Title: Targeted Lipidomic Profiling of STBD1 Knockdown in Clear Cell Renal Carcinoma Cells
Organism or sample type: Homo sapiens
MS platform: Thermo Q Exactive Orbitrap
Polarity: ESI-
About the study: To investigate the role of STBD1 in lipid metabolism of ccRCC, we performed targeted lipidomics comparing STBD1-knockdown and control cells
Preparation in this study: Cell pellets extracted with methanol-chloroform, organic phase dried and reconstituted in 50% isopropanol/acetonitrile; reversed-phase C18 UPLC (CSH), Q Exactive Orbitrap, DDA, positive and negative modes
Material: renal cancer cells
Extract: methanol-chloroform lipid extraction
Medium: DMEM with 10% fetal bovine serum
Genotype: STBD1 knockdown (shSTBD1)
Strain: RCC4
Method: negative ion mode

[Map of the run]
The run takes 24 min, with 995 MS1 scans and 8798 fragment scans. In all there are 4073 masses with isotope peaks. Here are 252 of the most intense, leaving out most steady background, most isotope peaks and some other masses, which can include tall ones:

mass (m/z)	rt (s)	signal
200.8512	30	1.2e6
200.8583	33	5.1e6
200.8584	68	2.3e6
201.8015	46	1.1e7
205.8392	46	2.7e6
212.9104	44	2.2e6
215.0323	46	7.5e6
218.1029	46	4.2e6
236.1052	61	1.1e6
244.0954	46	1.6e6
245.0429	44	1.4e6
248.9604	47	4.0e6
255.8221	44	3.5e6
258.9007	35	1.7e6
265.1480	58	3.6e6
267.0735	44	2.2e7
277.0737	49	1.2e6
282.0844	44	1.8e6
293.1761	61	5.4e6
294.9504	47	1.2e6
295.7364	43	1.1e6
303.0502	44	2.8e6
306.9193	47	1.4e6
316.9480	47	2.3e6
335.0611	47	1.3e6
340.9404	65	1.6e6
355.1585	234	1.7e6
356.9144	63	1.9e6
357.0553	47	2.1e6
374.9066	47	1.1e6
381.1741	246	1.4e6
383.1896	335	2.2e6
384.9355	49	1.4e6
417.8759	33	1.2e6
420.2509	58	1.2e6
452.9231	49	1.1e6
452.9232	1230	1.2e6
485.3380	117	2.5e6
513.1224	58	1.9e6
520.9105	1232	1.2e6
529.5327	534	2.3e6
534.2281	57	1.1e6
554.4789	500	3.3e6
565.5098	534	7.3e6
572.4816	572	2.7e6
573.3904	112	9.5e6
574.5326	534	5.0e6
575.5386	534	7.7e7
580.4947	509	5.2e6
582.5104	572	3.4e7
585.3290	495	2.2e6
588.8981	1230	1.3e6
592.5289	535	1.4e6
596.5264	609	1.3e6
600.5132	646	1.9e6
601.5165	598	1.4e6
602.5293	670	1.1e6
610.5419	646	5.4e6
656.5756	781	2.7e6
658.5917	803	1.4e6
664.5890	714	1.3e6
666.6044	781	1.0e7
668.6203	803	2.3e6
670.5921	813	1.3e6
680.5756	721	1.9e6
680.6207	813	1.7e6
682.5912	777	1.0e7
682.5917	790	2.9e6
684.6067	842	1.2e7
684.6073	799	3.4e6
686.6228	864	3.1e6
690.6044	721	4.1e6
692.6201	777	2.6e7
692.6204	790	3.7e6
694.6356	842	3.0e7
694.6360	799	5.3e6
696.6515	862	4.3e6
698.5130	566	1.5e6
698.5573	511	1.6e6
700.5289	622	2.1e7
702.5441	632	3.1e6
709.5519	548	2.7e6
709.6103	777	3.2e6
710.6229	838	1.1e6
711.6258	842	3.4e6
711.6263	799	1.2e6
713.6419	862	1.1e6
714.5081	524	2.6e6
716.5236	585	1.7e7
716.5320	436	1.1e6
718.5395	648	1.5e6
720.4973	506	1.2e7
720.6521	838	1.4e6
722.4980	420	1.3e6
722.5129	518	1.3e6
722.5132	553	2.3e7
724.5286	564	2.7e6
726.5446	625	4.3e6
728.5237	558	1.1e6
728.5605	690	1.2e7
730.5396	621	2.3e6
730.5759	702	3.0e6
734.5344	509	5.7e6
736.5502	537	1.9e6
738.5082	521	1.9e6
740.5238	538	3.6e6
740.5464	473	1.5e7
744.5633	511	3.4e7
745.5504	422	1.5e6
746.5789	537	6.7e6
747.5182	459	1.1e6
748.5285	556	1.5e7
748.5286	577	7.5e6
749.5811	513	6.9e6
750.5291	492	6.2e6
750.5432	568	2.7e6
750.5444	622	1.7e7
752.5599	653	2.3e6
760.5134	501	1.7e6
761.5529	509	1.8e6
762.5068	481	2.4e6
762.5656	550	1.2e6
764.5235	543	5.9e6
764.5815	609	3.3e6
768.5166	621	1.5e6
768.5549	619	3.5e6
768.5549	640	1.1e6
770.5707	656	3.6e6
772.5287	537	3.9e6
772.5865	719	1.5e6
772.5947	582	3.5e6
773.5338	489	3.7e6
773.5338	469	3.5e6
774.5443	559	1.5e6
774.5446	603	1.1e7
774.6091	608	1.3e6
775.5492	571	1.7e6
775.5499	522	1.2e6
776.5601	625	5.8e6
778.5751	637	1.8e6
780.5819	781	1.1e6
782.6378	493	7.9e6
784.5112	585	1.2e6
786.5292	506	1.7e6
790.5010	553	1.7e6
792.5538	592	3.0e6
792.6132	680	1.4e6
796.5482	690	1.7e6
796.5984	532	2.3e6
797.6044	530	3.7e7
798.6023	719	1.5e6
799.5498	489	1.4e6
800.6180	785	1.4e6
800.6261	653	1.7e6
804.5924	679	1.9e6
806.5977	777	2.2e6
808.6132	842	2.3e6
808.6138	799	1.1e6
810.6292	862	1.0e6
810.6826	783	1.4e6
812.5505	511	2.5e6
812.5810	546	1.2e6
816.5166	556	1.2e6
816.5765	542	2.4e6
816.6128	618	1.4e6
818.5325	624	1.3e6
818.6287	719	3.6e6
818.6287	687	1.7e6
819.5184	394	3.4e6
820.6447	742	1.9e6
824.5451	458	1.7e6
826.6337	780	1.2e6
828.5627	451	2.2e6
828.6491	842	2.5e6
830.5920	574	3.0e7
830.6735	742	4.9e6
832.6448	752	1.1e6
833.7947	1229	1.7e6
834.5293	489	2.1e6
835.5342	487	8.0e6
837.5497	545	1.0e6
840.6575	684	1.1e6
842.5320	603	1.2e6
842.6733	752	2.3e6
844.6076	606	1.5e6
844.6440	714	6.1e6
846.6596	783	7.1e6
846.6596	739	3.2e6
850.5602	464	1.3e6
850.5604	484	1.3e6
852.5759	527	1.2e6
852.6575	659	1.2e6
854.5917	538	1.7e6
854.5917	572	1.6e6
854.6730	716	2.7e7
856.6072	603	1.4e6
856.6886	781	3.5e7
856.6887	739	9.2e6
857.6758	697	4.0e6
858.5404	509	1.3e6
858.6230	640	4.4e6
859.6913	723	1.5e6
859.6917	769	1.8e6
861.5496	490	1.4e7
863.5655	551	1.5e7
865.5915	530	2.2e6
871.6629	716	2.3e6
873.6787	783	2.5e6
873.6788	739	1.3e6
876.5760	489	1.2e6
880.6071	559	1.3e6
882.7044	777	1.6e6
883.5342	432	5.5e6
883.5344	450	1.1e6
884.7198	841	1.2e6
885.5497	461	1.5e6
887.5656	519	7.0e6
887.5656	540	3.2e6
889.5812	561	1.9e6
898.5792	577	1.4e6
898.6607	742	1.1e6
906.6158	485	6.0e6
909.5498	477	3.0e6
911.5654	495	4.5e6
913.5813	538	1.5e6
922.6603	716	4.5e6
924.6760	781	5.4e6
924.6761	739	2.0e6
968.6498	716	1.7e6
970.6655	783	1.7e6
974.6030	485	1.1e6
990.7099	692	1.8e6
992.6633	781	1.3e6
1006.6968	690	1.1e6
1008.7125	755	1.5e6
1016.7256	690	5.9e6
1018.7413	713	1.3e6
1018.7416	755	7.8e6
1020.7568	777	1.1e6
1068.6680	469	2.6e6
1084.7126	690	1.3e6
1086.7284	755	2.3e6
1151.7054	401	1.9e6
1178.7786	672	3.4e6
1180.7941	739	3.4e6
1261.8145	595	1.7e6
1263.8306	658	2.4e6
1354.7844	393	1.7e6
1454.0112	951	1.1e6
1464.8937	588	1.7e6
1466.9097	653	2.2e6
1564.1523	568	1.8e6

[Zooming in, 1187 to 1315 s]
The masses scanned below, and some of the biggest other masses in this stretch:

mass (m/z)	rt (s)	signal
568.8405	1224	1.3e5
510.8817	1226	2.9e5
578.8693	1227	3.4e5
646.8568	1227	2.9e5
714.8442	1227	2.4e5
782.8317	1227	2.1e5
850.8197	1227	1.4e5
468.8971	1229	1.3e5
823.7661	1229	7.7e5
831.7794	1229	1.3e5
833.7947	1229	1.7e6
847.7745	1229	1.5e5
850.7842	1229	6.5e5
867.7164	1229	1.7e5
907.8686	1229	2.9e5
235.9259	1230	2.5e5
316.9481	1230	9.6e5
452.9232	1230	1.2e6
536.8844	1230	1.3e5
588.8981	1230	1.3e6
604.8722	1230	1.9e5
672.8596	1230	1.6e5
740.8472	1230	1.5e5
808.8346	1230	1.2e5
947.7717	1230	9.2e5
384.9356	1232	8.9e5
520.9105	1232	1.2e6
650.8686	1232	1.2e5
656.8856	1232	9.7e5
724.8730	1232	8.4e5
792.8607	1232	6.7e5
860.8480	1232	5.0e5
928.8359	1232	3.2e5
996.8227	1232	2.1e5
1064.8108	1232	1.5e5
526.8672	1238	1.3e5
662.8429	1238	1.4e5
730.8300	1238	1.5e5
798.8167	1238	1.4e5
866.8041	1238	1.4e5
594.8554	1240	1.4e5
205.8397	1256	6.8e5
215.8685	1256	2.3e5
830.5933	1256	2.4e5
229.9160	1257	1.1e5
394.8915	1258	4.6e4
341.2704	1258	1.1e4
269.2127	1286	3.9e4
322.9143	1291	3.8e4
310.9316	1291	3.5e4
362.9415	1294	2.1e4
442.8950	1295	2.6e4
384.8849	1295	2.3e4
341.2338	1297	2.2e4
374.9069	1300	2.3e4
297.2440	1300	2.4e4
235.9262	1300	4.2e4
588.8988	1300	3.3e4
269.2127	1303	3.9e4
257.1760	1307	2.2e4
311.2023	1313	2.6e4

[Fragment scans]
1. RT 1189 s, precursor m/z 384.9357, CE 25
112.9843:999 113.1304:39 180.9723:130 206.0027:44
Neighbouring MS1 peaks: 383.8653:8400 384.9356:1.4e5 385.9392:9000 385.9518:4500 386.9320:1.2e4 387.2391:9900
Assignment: Likely inorganic or metal-containing ion. Confidence 0.65.

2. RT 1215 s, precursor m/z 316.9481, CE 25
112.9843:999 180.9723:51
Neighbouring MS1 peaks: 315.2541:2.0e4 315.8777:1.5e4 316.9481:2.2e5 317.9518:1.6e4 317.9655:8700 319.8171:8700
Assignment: Probably not a sample metabolite as such: salt cluster ion, C5HO6F6Na2-. This scan alone may not settle the call. Confidence 0.93.

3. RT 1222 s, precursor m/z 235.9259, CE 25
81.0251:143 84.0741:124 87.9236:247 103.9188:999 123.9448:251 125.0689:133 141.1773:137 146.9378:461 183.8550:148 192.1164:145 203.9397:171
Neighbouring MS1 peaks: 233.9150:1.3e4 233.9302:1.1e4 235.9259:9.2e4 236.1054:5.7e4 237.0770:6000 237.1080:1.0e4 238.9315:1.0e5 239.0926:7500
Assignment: Likely inorganic or metal-containing ion. Confidence 0.80.

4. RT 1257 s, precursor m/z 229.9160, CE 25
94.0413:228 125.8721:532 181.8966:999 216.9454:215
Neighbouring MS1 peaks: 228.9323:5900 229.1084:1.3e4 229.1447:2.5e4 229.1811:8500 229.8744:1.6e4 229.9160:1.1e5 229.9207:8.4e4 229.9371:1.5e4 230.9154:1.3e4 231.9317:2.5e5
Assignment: Likely inorganic or metal-containing ion. Confidence 0.65. The spectrum may be mixed.

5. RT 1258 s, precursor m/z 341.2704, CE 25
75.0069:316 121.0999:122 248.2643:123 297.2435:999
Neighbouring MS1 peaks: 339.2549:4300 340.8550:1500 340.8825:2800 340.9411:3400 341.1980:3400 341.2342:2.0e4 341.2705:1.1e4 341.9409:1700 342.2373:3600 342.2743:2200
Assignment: Ion formula probably C20H37O4-. Confidence 0.64. The spectrum may be mixed.
Annotated peaks:
  297.2435 = C18H33O3-

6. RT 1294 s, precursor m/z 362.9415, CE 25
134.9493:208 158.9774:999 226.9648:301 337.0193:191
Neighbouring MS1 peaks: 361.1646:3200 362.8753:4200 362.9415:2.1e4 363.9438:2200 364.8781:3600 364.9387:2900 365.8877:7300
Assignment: Likely inorganic or metal-containing ion. Confidence 0.65.

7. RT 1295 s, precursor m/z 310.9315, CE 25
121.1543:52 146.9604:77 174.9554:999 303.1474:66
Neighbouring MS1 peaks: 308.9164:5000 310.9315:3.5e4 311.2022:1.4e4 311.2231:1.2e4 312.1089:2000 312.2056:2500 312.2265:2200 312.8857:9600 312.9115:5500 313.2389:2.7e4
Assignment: Likely inorganic or metal-containing ion. Confidence 0.65.

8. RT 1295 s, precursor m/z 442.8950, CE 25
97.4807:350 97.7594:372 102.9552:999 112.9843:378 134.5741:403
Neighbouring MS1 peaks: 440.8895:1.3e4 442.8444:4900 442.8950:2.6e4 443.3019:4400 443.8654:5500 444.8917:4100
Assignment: Ion formula probably C13H6Cl2N2NaO6S2-. Another ion of the same compound would help confirm this.

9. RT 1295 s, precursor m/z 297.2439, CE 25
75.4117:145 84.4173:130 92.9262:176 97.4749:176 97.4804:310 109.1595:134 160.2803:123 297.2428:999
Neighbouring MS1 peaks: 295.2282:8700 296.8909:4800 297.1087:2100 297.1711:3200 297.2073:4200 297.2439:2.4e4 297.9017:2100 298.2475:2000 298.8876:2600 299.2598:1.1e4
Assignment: Ion formula probably C18H33O3-. This scan alone may not settle the call. Some main peaks are unassigned, so the spectrum may be mixed.

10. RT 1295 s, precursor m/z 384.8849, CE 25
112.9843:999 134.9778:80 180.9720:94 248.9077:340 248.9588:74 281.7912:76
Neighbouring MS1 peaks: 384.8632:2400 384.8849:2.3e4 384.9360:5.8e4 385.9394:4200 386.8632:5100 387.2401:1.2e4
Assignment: Likely inorganic or metal-containing ion. Confidence 0.80. The spectrum may be mixed.

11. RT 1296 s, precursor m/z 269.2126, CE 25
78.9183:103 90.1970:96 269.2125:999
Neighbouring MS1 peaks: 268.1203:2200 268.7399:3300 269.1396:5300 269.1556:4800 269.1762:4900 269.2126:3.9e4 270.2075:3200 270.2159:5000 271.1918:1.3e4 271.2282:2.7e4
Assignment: Ion formula C16H29O3-; adduct and structure open. This scan alone may not settle the call.

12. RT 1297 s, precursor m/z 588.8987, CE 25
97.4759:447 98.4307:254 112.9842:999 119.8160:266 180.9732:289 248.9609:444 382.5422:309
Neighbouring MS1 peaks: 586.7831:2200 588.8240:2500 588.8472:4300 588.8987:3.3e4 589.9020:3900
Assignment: Likely inorganic or metal-containing ion. Confidence 0.80.

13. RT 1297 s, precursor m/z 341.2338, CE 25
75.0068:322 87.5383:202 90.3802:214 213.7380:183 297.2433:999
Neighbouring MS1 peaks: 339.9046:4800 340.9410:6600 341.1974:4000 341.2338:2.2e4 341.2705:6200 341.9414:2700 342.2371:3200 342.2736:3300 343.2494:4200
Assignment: Ion formula C19H33O5-; adduct and structure open. Confidence 0.98.
Annotated peaks:
  297.2433 = C18H33O3-

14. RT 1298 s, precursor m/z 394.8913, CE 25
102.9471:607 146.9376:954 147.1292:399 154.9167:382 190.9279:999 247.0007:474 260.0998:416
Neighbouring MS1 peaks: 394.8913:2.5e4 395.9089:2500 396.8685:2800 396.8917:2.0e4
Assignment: Likely inorganic or metal-containing ion. Confidence 0.80.

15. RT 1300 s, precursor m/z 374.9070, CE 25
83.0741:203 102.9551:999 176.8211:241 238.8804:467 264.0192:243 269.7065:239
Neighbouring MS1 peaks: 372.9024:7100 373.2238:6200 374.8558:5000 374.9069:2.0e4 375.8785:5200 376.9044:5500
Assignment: Likely inorganic or metal-containing ion. Confidence 0.65.

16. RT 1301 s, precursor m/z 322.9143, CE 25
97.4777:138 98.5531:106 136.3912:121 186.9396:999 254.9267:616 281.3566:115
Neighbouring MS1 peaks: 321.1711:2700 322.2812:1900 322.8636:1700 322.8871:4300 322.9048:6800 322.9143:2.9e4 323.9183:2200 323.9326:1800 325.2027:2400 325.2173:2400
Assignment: Probably not a sample metabolite as such: salt cluster ion, C2H6O7F3Na2K2-. Confidence 0.97.

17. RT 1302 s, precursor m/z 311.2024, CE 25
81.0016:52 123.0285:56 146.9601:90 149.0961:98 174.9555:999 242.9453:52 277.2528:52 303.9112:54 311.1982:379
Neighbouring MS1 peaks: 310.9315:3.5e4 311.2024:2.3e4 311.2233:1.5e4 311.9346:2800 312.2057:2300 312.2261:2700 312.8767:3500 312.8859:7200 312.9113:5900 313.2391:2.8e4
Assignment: Ion formula probably C21H27O2-. Some main peaks are unassigned, so the spectrum may be mixed. The spectrum may be mixed.

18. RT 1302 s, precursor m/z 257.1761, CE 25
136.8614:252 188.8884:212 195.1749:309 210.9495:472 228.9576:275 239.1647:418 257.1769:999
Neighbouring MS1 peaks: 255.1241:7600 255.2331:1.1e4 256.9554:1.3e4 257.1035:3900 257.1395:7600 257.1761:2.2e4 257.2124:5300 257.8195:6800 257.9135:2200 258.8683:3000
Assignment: Ion formula C14H25O4-; adduct and structure open. The spectrum may be mixed.

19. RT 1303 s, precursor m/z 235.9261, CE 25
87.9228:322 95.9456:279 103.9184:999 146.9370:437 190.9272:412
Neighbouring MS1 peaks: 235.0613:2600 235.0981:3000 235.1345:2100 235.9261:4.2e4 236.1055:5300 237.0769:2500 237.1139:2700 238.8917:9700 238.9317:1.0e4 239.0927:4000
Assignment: Likely inorganic or metal-containing ion. Confidence 0.65.

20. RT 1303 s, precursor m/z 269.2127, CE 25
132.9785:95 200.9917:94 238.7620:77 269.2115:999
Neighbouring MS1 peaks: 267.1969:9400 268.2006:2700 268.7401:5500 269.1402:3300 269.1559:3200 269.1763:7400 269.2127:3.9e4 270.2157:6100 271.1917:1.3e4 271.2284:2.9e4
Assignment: Ion formula C16H29O3-; adduct and structure open. This scan alone may not settle the call.

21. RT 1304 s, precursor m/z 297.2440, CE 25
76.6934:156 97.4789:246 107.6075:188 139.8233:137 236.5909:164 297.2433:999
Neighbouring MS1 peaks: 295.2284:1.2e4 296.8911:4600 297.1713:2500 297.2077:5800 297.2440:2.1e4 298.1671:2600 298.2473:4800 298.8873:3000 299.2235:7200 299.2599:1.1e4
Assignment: Ion formula probably C18H33O3-. This scan alone may not settle the call.

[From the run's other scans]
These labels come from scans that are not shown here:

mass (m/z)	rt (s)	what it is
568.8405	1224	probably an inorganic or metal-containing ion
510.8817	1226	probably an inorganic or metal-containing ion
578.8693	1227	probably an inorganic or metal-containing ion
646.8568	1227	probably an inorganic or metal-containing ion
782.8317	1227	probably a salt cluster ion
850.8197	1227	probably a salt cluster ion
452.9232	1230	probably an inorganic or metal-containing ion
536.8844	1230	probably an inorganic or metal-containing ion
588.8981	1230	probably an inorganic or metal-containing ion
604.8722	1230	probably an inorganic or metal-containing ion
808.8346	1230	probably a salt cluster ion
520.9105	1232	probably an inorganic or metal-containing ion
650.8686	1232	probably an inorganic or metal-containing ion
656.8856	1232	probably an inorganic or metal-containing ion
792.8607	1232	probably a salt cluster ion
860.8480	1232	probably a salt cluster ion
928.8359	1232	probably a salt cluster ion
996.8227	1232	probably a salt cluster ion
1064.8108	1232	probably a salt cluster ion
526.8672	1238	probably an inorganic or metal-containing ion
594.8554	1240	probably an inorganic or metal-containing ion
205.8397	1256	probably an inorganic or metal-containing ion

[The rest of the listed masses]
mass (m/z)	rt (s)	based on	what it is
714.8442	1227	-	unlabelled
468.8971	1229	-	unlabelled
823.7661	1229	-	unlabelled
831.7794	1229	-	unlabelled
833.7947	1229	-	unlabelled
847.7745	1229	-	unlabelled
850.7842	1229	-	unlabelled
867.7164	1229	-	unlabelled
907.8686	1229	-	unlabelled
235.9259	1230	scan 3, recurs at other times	probably an inorganic or metal-containing ion (perhaps background, or a peak's tail)
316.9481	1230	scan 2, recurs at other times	probably a salt cluster ion (perhaps background, or a peak's tail)
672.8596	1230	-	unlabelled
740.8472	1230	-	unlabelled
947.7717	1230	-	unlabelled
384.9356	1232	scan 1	probably an inorganic or metal-containing ion
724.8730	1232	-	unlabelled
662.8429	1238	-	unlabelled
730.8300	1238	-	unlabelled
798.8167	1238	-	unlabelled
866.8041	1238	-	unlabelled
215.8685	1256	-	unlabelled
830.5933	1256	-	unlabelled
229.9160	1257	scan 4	probably an inorganic or metal-containing ion
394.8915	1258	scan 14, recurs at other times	probably an inorganic or metal-containing ion (perhaps background, or a peak's tail)
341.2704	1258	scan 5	tentatively C20H37O4- (the spectrum may be mixed)
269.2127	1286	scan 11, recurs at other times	probably C16H29O3- (perhaps background, or a peak's tail)
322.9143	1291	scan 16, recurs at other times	probably a salt cluster ion (perhaps background, or a peak's tail)
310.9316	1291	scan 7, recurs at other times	probably an inorganic or metal-containing ion (perhaps background, or a peak's tail)
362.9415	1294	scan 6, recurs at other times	probably an inorganic or metal-containing ion (perhaps background, or a peak's tail)
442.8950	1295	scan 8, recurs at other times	tentatively C13H6Cl2N2NaO6S2- (perhaps background, or a peak's tail)
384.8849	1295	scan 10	probably an inorganic or metal-containing ion
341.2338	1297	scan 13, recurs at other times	C19H33O5- (perhaps background, or a peak's tail)
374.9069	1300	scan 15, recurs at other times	probably an inorganic or metal-containing ion (perhaps background, or a peak's tail)
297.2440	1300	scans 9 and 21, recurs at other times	tentatively C18H33O3- (the spectrum may be mixed) (perhaps background, or a peak's tail)
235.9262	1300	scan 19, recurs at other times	probably an inorganic or metal-containing ion (perhaps background, or a peak's tail)
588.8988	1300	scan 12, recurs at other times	probably an inorganic or metal-containing ion (perhaps background, or a peak's tail)
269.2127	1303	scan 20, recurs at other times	probably C16H29O3- (perhaps background, or a peak's tail)
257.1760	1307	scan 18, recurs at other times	probably C14H25O4- (the spectrum may be mixed) (perhaps background, or a peak's tail)
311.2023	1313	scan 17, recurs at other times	tentatively C21H27O2- (the spectrum may be mixed) (perhaps background, or a peak's tail)